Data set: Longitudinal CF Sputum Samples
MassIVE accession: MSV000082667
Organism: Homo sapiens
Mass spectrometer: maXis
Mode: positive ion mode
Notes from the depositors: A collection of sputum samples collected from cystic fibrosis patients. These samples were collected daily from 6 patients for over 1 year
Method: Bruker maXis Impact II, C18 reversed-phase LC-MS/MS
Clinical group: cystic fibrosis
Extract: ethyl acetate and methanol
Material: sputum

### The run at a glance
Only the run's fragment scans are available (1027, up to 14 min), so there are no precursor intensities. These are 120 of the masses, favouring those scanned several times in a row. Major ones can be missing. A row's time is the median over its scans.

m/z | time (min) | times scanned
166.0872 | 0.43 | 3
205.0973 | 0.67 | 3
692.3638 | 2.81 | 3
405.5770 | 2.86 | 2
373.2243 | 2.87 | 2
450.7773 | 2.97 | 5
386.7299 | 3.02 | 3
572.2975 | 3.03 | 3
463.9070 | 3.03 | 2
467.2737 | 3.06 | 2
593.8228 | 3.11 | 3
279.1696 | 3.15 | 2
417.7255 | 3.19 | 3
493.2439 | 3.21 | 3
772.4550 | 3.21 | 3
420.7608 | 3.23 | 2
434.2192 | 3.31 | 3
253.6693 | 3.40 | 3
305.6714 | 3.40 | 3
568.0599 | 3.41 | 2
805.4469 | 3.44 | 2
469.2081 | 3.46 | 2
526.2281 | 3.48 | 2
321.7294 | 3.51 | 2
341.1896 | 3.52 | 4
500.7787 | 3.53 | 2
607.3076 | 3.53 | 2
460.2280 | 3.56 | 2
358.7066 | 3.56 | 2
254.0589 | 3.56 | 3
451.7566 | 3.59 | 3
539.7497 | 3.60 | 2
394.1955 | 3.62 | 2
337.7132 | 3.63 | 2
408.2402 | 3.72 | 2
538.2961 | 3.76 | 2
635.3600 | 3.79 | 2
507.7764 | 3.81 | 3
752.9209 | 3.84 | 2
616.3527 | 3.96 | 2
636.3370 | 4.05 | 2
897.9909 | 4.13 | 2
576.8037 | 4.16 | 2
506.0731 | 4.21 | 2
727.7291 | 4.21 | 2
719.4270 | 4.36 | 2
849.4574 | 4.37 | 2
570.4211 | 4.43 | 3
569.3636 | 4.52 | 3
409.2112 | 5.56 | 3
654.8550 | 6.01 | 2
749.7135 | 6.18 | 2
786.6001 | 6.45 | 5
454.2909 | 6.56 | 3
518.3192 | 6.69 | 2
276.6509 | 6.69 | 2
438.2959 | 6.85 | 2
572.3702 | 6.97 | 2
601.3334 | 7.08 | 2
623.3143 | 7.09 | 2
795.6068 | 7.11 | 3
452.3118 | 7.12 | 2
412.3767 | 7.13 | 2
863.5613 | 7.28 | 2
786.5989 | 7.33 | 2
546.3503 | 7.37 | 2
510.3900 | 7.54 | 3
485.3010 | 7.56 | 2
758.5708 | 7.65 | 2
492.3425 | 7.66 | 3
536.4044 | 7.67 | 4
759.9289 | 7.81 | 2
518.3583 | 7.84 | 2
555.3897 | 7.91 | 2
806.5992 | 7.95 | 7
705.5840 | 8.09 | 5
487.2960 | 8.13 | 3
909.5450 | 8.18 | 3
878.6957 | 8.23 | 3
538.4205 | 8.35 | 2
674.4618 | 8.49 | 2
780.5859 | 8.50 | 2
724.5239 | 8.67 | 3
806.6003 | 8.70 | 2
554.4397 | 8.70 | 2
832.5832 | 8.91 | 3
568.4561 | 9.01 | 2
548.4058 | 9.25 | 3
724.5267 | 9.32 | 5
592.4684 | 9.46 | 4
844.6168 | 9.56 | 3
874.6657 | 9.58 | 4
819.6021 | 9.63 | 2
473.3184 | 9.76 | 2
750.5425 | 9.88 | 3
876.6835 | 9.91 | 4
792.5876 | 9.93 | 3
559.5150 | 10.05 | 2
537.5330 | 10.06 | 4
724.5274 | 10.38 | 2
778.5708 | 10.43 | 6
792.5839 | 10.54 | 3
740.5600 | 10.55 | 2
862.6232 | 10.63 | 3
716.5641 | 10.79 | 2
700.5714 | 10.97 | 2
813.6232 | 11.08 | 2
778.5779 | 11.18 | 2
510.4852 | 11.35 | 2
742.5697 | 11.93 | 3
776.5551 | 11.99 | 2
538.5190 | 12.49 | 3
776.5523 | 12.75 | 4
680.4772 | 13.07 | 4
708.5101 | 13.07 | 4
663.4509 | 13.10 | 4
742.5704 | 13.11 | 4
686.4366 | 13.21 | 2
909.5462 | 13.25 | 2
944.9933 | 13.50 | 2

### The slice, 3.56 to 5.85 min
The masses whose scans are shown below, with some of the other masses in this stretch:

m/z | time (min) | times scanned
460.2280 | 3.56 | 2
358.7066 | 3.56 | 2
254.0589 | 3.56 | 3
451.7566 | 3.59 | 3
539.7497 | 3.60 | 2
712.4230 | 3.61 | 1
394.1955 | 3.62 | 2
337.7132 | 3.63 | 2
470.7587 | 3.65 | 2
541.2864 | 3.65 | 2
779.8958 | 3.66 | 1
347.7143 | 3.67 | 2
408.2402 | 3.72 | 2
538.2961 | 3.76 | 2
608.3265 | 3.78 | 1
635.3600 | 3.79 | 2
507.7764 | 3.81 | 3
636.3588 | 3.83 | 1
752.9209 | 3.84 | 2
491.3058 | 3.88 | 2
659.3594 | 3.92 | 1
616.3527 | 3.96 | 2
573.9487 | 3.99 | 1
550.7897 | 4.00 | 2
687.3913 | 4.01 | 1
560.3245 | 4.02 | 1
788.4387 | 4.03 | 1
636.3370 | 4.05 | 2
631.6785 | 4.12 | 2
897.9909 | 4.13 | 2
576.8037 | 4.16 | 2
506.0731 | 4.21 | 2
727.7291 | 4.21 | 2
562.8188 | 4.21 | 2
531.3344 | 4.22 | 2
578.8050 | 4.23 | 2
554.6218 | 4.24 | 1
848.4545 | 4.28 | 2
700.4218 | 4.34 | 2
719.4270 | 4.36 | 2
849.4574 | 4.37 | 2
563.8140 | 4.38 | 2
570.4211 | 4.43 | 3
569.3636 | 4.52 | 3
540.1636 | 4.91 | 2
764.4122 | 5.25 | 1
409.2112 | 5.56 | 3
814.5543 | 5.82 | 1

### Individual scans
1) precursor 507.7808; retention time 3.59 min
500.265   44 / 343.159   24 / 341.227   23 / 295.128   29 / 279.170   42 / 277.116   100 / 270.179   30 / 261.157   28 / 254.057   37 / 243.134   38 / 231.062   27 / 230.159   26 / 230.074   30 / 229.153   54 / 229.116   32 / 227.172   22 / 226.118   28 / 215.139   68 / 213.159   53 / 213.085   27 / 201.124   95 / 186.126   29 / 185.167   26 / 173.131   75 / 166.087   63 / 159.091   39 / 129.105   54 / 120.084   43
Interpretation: Low-mass fragments fit 166.087 C9H12NO2+, 159.091 C10H11N2+. Possible markers: 159.091 (tryptophan immonium).

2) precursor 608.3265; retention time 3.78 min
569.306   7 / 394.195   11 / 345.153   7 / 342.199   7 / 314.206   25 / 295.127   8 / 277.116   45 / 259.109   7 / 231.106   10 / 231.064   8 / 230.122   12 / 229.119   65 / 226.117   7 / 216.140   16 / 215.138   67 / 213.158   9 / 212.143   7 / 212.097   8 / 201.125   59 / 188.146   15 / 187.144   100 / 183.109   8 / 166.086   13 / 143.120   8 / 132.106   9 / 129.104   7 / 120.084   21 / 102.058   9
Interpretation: Ion C29H46N5O9+, likely [M+H]+ of C29H45N5O9; structure open. (p = 0.94). Likely class: Carboxylic acids and derivatives.
Chance of each structure for C29H45N5O9 [M+H]+:
  CCC(C)C(NC(=O)C(N)C(C)O)C(=O)NC(C(=O)NC(CCC(=O)O)C(=O)NC(Cc1ccccc1)C(=O)O)C(C)C (in silico) 9%
  CC(C)CC(NC(=O)C(N)C(C)O)C(=O)NC(C(=O)NC(CCC(=O)O)C(=O)NC(Cc1ccccc1)C(=O)O)C(C)C (in silico) 3%
  none of these 88%
Assigned peaks:
  394.195 C19H28N3O6+
  314.206 C15H28N3O4+
  229.119 C10H17N2O4+
  226.117 C10H16N3O3+
  215.138 C10H19N2O3+
  212.143 C15H18N+
  201.125 C12H15N3+•
  187.144 C9H19N2O2+
  183.109 C4H15N4O4+
  166.086 C9H12NO2+

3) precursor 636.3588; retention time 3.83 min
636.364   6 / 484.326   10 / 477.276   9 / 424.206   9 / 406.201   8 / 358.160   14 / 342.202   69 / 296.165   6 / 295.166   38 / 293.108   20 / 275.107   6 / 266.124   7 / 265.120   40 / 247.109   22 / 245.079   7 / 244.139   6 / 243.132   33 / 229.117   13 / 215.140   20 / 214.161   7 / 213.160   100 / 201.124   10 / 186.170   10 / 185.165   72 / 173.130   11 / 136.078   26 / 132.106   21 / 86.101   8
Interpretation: Ion C31H50N5O9+, likely [M+H]+ of C31H49N5O9; structure open. (p = 0.97).
Assigned peaks:
  636.364 precursor
  477.276 C29H37N2O4+
  424.206 C20H30N3O7+
  358.160 C15H24N3O7+
  342.202 C16H28N3O5+
  296.165 C19H22NO2+
  295.166 C15H23N2O4+
  265.120 C16H15N3O+•
  247.109 C16H13N3+•
  229.117 C8H15N5O3+•
  215.140 C10H19N2O3+
  213.160 C11H21N2O2+
  201.124 C9H17N2O3+
  185.165 C10H21N2O+

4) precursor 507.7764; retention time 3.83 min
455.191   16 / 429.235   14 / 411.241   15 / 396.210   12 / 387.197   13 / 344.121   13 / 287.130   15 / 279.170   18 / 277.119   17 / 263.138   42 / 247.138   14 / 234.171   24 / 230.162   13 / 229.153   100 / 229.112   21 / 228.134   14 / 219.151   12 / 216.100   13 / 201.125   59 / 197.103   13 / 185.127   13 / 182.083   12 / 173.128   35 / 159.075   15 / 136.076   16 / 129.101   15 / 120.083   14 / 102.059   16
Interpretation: Low-mass fragments fit 159.075 C6H11N2O3+, 136.076 C8H10NO+. Possible markers: 136.076 (tyrosine immonium).

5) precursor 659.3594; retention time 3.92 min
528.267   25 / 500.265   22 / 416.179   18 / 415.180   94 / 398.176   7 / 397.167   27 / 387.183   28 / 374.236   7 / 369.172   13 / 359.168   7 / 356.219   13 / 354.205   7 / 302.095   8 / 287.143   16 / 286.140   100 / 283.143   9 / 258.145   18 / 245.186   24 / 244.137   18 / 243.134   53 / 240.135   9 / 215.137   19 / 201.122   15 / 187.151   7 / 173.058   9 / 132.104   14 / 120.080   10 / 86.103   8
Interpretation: Ion C29H51N6O11+, likely [M+H]+ of C29H50N6O11; structure open. (p = 0.91).
Assigned peaks:
  398.176 C14H28N3O10+
  397.167 C12H25N6O9+
  369.172 C11H25N6O8+
  356.219 C17H30N3O5+
  354.205 C22H28NO3+
  286.140 C12H20N3O5+
  258.145 C11H20N3O4+
  245.186 C12H25N2O3+
  201.122 C9H17N2O3+
  173.058 C7H5N6+
  120.080 C8H10N+

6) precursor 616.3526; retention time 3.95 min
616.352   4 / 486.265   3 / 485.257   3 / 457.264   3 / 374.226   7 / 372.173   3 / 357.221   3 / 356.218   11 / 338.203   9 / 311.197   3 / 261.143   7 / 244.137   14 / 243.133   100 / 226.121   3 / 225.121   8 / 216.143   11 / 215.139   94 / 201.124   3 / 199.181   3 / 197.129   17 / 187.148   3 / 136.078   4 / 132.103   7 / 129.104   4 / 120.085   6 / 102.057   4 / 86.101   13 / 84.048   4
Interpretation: Ion C28H50N5O10+, likely [M+H]+ of C28H49N5O10; structure open. (p = 0.95).
Assigned peaks:
  616.352 precursor
  356.218 C17H30N3O5+
  338.203 C12H28N5O6+
  243.133 C11H19N2O4+
  215.139 C10H19N2O3+
  132.103 C6H14NO2+

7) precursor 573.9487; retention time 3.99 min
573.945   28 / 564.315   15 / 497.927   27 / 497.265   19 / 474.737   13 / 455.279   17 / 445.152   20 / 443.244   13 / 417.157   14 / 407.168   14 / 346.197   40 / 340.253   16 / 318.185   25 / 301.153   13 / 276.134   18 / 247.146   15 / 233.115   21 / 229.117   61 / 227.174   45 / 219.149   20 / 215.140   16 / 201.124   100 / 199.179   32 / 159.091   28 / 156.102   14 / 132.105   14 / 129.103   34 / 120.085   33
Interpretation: Low-mass fragments fit 159.091 C10H11N2+, 129.103 C6H13N2O+. Possible markers: 159.091 (tryptophan immonium).

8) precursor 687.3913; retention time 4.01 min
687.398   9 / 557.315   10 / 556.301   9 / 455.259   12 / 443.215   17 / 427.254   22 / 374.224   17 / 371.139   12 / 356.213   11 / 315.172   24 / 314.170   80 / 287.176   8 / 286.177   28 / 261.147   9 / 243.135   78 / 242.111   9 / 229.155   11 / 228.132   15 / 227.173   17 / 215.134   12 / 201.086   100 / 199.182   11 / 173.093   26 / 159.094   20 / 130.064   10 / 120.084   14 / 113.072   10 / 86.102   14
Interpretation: Ion C31H55N6O11+, likely [M+H]+ of C31H54N6O11; structure open. (p = 0.94).
Assigned peaks:
  687.398 precursor
  556.301 C30H42N3O7+
  314.170 C14H24N3O5+
  287.176 C17H23N2O2+
  286.177 C13H24N3O4+
  261.147 C16H21O3+
  243.135 C12H15N6+
  229.155 C11H21N2O3+
  228.132 C8H16N6O2+•
  173.093 C7H13N2O3+
  130.064 C9H8N+
  113.072 C5H9N2O+

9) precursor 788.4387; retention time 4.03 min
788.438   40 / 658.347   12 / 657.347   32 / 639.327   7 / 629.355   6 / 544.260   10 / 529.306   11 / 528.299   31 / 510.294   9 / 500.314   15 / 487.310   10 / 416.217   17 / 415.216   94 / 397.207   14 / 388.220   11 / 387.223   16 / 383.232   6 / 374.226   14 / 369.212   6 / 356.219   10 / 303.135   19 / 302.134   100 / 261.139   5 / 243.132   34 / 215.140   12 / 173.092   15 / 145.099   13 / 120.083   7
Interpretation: Ion C35H62N7O13+, likely [M+H]+ of C35H61N7O13; structure open. (p = 0.93). Likely class: Carboxylic acids and derivatives.
Assigned peaks:
  788.438 precursor
  658.347 C33H48N5O9+
  529.306 C21H45N4O11+
  510.294 C24H40N5O7+
  383.232 C23H31N2O3+
  261.139 C18H17N2+
  243.132 C9H17N5O3+•
  215.140 C13H17N3+•
  173.092 C7H13N2O3+

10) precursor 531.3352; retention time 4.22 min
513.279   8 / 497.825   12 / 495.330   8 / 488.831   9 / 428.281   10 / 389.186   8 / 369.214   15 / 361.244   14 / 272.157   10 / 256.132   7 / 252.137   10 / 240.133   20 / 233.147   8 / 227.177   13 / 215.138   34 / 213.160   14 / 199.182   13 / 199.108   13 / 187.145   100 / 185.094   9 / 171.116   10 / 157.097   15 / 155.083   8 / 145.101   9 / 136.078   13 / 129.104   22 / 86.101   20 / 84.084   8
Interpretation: Low-mass fragments fit 171.116 C13H15+, 145.101 C11H13+.

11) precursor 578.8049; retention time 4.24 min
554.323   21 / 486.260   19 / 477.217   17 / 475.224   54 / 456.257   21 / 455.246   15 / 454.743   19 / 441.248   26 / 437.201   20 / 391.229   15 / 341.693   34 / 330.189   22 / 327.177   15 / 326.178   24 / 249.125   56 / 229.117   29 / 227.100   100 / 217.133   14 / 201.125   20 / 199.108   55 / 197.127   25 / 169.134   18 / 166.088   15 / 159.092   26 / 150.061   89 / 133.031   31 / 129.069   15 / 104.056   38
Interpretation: Low-mass fragments fit 169.134 C9H17N2O+, 159.092 C10H11N2+, 129.069 C10H9+. Possible markers: 159.092 (tryptophan immonium).

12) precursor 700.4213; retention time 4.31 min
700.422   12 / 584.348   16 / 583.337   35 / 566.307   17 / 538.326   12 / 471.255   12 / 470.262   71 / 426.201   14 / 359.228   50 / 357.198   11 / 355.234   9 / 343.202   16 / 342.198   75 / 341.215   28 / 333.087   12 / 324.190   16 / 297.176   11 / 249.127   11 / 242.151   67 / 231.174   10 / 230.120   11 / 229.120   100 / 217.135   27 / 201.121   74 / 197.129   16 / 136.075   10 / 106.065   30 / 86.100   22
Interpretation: Composition C32H58N7O10+; not identified further. (p = 0.96). Likely class: Carboxylic acids and derivatives.
Assigned peaks:
  700.422 precursor
  566.307 C28H44N3O9+
  471.255 C20H35N6O7+
  470.262 C21H36N5O7+
  426.201 C20H30N2O8+•
  359.228 C16H31N4O5+
  357.198 C12H29N4O8+
  324.190 C16H26N3O4+
  297.176 C10H25N4O6+
  249.127 C18H17O+
  242.151 C11H20N3O3+
  231.174 C16H23O+
  197.129 C10H17N2O2+
  136.075 C8H10NO+
  106.065 C7H8N+

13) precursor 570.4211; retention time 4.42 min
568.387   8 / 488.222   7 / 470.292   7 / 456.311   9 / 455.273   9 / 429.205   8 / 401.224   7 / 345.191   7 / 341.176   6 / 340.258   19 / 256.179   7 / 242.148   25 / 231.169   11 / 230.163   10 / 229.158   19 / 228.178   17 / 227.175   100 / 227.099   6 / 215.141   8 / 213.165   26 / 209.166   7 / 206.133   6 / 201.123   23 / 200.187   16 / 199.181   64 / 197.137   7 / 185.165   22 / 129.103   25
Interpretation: Tentative composition C29H56N5O6+. (p = 0.59).
Assigned peaks:
  340.258 C18H34N3O3+
  256.179 C16H22N3+
  242.148 C11H20N3O3+
  231.169 C11H23N2O3+
  229.158 C16H21O+
  227.175 C12H23N2O2+
  227.099 C5H15N4O6+
  209.166 C12H21N2O+
  201.123 C9H17N2O3+
  199.181 C11H23N2O+
  185.165 C10H21N2O+

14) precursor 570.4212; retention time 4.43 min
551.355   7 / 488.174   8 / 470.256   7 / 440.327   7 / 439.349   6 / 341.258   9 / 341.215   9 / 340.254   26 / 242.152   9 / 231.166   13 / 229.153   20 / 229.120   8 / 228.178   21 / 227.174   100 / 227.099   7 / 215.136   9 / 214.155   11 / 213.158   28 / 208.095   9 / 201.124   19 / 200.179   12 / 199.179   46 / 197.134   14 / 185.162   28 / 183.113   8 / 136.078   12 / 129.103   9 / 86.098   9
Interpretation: Tentative composition C29H56N5O6+. (p = 0.59).
Chance of each structure for C29H55N5O6 [M+H]+:
  CC(C)CC(N)C(=O)NC(C(=O)NC(CC(C)C)C(=O)NC(CC(C)C)C(=O)NC(CC(C)C)C(=O)O)C(C)C 7%
  CCC(C)C(N)C(=O)NC(C(=O)NC(C(=O)NC(C(=O)NC(C(=O)O)C(C)C)C(C)CC)C(C)CC)C(C)CC 6%
  CCC(C)C(NC(=O)C(N)CC(C)C)C(=O)NC(C(=O)NC(C(=O)NC(C(=O)O)C(C)C)C(C)CC)C(C)CC (in silico) 5%
  CCC(C)C(NC(=O)C(N)CC(C)C)C(=O)NC(CC(C)C)C(=O)NC(CC(C)C)C(=O)NC(C(=O)O)C(C)C (in silico) 3%
  none of these 79%
Assigned peaks:
  440.327 C27H42N3O2+
  439.349 C20H47N4O6+
  340.254 C13H34N5O5+
  227.174 C12H23N2O2+
  227.099 C5H15N4O6+
  214.155 C10H20N3O2+
  201.124 C9H17N2O3+
  183.113 C9H15N2O2+

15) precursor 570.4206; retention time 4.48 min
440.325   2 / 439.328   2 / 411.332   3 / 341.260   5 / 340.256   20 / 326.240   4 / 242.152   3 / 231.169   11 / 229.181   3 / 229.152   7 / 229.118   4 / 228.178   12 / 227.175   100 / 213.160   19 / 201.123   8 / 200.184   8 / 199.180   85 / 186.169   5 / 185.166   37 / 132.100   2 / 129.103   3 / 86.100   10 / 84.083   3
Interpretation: Ion C29H56N5O6+, likely [M+H]+ of C29H55N5O6; structure open. (p = 0.96).
Assigned peaks:
  340.256 C13H34N5O5+
  326.240 C12H32N5O5+
  231.169 C11H23N2O3+
  229.118 C10H17N2O4+
  227.175 C12H23N2O2+
  213.160 C11H21N2O2+
  201.123 C9H17N2O3+
  199.180 C11H23N2O+
  185.166 C10H21N2O+

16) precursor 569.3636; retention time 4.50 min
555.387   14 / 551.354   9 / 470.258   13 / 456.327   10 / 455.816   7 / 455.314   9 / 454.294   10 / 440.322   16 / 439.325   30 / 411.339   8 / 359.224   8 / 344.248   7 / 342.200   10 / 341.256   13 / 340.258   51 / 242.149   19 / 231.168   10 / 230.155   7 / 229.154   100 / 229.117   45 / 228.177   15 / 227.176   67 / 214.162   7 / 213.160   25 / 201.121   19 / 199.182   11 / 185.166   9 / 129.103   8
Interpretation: Tentative composition C27H49N6O7+. A better scan would help confirm this. (p = 0.76).
Assigned peaks:
  551.354 C27H47N6O6+
  470.258 C21H36N5O7+
  455.314 C25H39N6O2+
  440.322 C22H42N5O4+
  359.224 C11H31N6O7+
  340.258 C18H34N3O3+
  242.149 C11H20N3O3+
  229.154 C11H21N2O3+
  227.176 C12H23N2O2+
  213.160 C11H21N2O2+

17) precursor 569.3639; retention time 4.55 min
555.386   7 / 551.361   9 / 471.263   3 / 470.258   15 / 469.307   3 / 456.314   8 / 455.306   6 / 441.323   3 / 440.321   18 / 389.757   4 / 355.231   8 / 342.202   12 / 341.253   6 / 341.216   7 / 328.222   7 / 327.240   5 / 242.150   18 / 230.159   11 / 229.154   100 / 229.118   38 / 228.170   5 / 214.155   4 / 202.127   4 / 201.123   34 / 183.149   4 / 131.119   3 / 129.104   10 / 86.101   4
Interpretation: Tentative composition C27H49N6O7+. A better scan would help confirm this. (p = 0.80).
Assigned peaks:
  470.258 C21H36N5O7+
  440.321 C22H42N5O4+
  342.202 C16H28N3O5+
  341.253 C17H33N4O3+
  328.222 C16H30N3O4+
  327.240 C16H31N4O3+
  242.150 C11H20N3O3+
  229.154 C11H21N2O3+
  229.118 C10H17N2O4+
  228.170 C11H22N3O2+
  201.123 C9H17N2O3+
  183.149 C10H19N2O+

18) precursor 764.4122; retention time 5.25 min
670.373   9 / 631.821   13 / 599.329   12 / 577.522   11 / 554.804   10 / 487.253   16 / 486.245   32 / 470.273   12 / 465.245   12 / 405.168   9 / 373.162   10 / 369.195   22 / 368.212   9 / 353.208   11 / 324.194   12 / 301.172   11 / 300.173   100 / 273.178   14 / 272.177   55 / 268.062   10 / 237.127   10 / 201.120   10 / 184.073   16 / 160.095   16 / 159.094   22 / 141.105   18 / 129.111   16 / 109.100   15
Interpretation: Tentative composition C43H54N7O6+. (p = 0.58).
Chance of each structure for C43H53N7O6 [M+H]+:
  CCC(C)C(NC(=O)C(N)Cc1c[nH]c2ccccc12)C(=O)NC(Cc1c[nH]c2ccccc12)C(=O)NC(CC(C)C)C(=O)NC(Cc1ccccc1)C(=O)O (in silico) 8%
  CC(C)CC(NC(=O)C(CC(C)C)NC(=O)C(Cc1c[nH]c2ccccc12)NC(=O)C(Cc1ccccc1)NC(=O)C(N)Cc1c[nH]c2ccccc12)C(=O)O 8%
  none of these 84%
Assigned peaks:
  599.329 C40H43N2O3+
  487.253 C25H35N4O6+
  470.273 C20H36N7O6+
  369.195 C25H25N2O+
  368.212 C25H26N3+
  300.173 C22H22N+
  272.177 C18H24O2+•
  237.127 C17H17O+
  109.100 C8H13+

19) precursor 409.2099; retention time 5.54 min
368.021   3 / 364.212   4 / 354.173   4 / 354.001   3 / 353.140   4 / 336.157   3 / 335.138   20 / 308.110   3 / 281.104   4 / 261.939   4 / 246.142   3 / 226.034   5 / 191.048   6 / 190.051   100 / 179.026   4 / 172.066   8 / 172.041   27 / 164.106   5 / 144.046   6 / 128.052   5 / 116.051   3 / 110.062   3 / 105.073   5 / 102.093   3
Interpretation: Ion C24H29N2O4+, likely [M+H]+ of C24H28N2O4; structure open. A better scan would help confirm this. (p = 0.74).
Assigned peaks:
  335.138 C20H19N2O3+
  190.051 C10H8NO3+
  164.106 C10H14NO+

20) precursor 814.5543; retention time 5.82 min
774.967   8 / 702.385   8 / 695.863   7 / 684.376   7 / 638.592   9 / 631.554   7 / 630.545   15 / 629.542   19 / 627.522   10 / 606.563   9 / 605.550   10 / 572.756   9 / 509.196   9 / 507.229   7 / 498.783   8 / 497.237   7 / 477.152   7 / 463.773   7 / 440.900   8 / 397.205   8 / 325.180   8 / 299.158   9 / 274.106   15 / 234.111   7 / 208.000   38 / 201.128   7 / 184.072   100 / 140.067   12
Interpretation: Tentative composition C42H82NNaO10P+. (p = 0.56). Likely class: Glycerophospholipids.
Assigned peaks:
  507.229 C21H41NaO10P+
  325.180 C21H25O3+
  274.106 C15H16NO4+
  234.111 C11H17NNaO3+
  201.128 C14H17O+

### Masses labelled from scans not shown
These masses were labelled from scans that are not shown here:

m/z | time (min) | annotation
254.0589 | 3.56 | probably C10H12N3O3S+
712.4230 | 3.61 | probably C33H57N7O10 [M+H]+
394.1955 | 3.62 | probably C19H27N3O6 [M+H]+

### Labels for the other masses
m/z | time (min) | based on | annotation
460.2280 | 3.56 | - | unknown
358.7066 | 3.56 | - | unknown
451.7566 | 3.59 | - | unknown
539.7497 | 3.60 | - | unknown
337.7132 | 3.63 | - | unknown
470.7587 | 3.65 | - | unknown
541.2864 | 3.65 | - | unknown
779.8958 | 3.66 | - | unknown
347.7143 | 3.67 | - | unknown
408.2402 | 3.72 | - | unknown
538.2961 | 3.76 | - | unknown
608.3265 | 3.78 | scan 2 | probably C29H45N5O9 [M+H]+
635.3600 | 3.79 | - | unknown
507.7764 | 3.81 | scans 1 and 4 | unknown
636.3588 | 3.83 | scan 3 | probably C31H49N5O9 [M+H]+
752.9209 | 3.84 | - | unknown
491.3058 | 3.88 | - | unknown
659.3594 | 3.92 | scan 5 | probably C29H50N6O11 [M+H]+
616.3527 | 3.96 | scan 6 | probably C28H49N5O10 [M+H]+
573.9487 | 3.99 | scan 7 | unknown
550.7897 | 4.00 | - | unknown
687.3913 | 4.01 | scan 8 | probably C31H54N6O11 [M+H]+
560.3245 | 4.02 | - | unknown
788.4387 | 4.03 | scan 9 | probably C35H61N7O13 [M+H]+
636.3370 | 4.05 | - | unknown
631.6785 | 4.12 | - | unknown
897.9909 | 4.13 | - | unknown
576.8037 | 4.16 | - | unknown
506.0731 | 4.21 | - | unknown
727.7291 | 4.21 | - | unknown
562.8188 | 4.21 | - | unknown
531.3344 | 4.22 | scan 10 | unknown
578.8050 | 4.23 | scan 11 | unknown
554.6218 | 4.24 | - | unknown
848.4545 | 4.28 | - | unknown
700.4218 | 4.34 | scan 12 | C32H58N7O10+
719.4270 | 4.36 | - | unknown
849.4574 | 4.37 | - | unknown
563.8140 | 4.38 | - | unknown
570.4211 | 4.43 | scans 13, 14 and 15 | probably C29H55N5O6 [M+H]+
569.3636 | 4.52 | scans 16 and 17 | tentatively C27H49N6O7+
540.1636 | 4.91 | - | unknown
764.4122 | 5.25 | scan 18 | tentatively C43H54N7O6+
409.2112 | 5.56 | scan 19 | probably C24H28N2O4 [M+H]+
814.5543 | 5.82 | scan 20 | tentatively C42H82NNaO10P+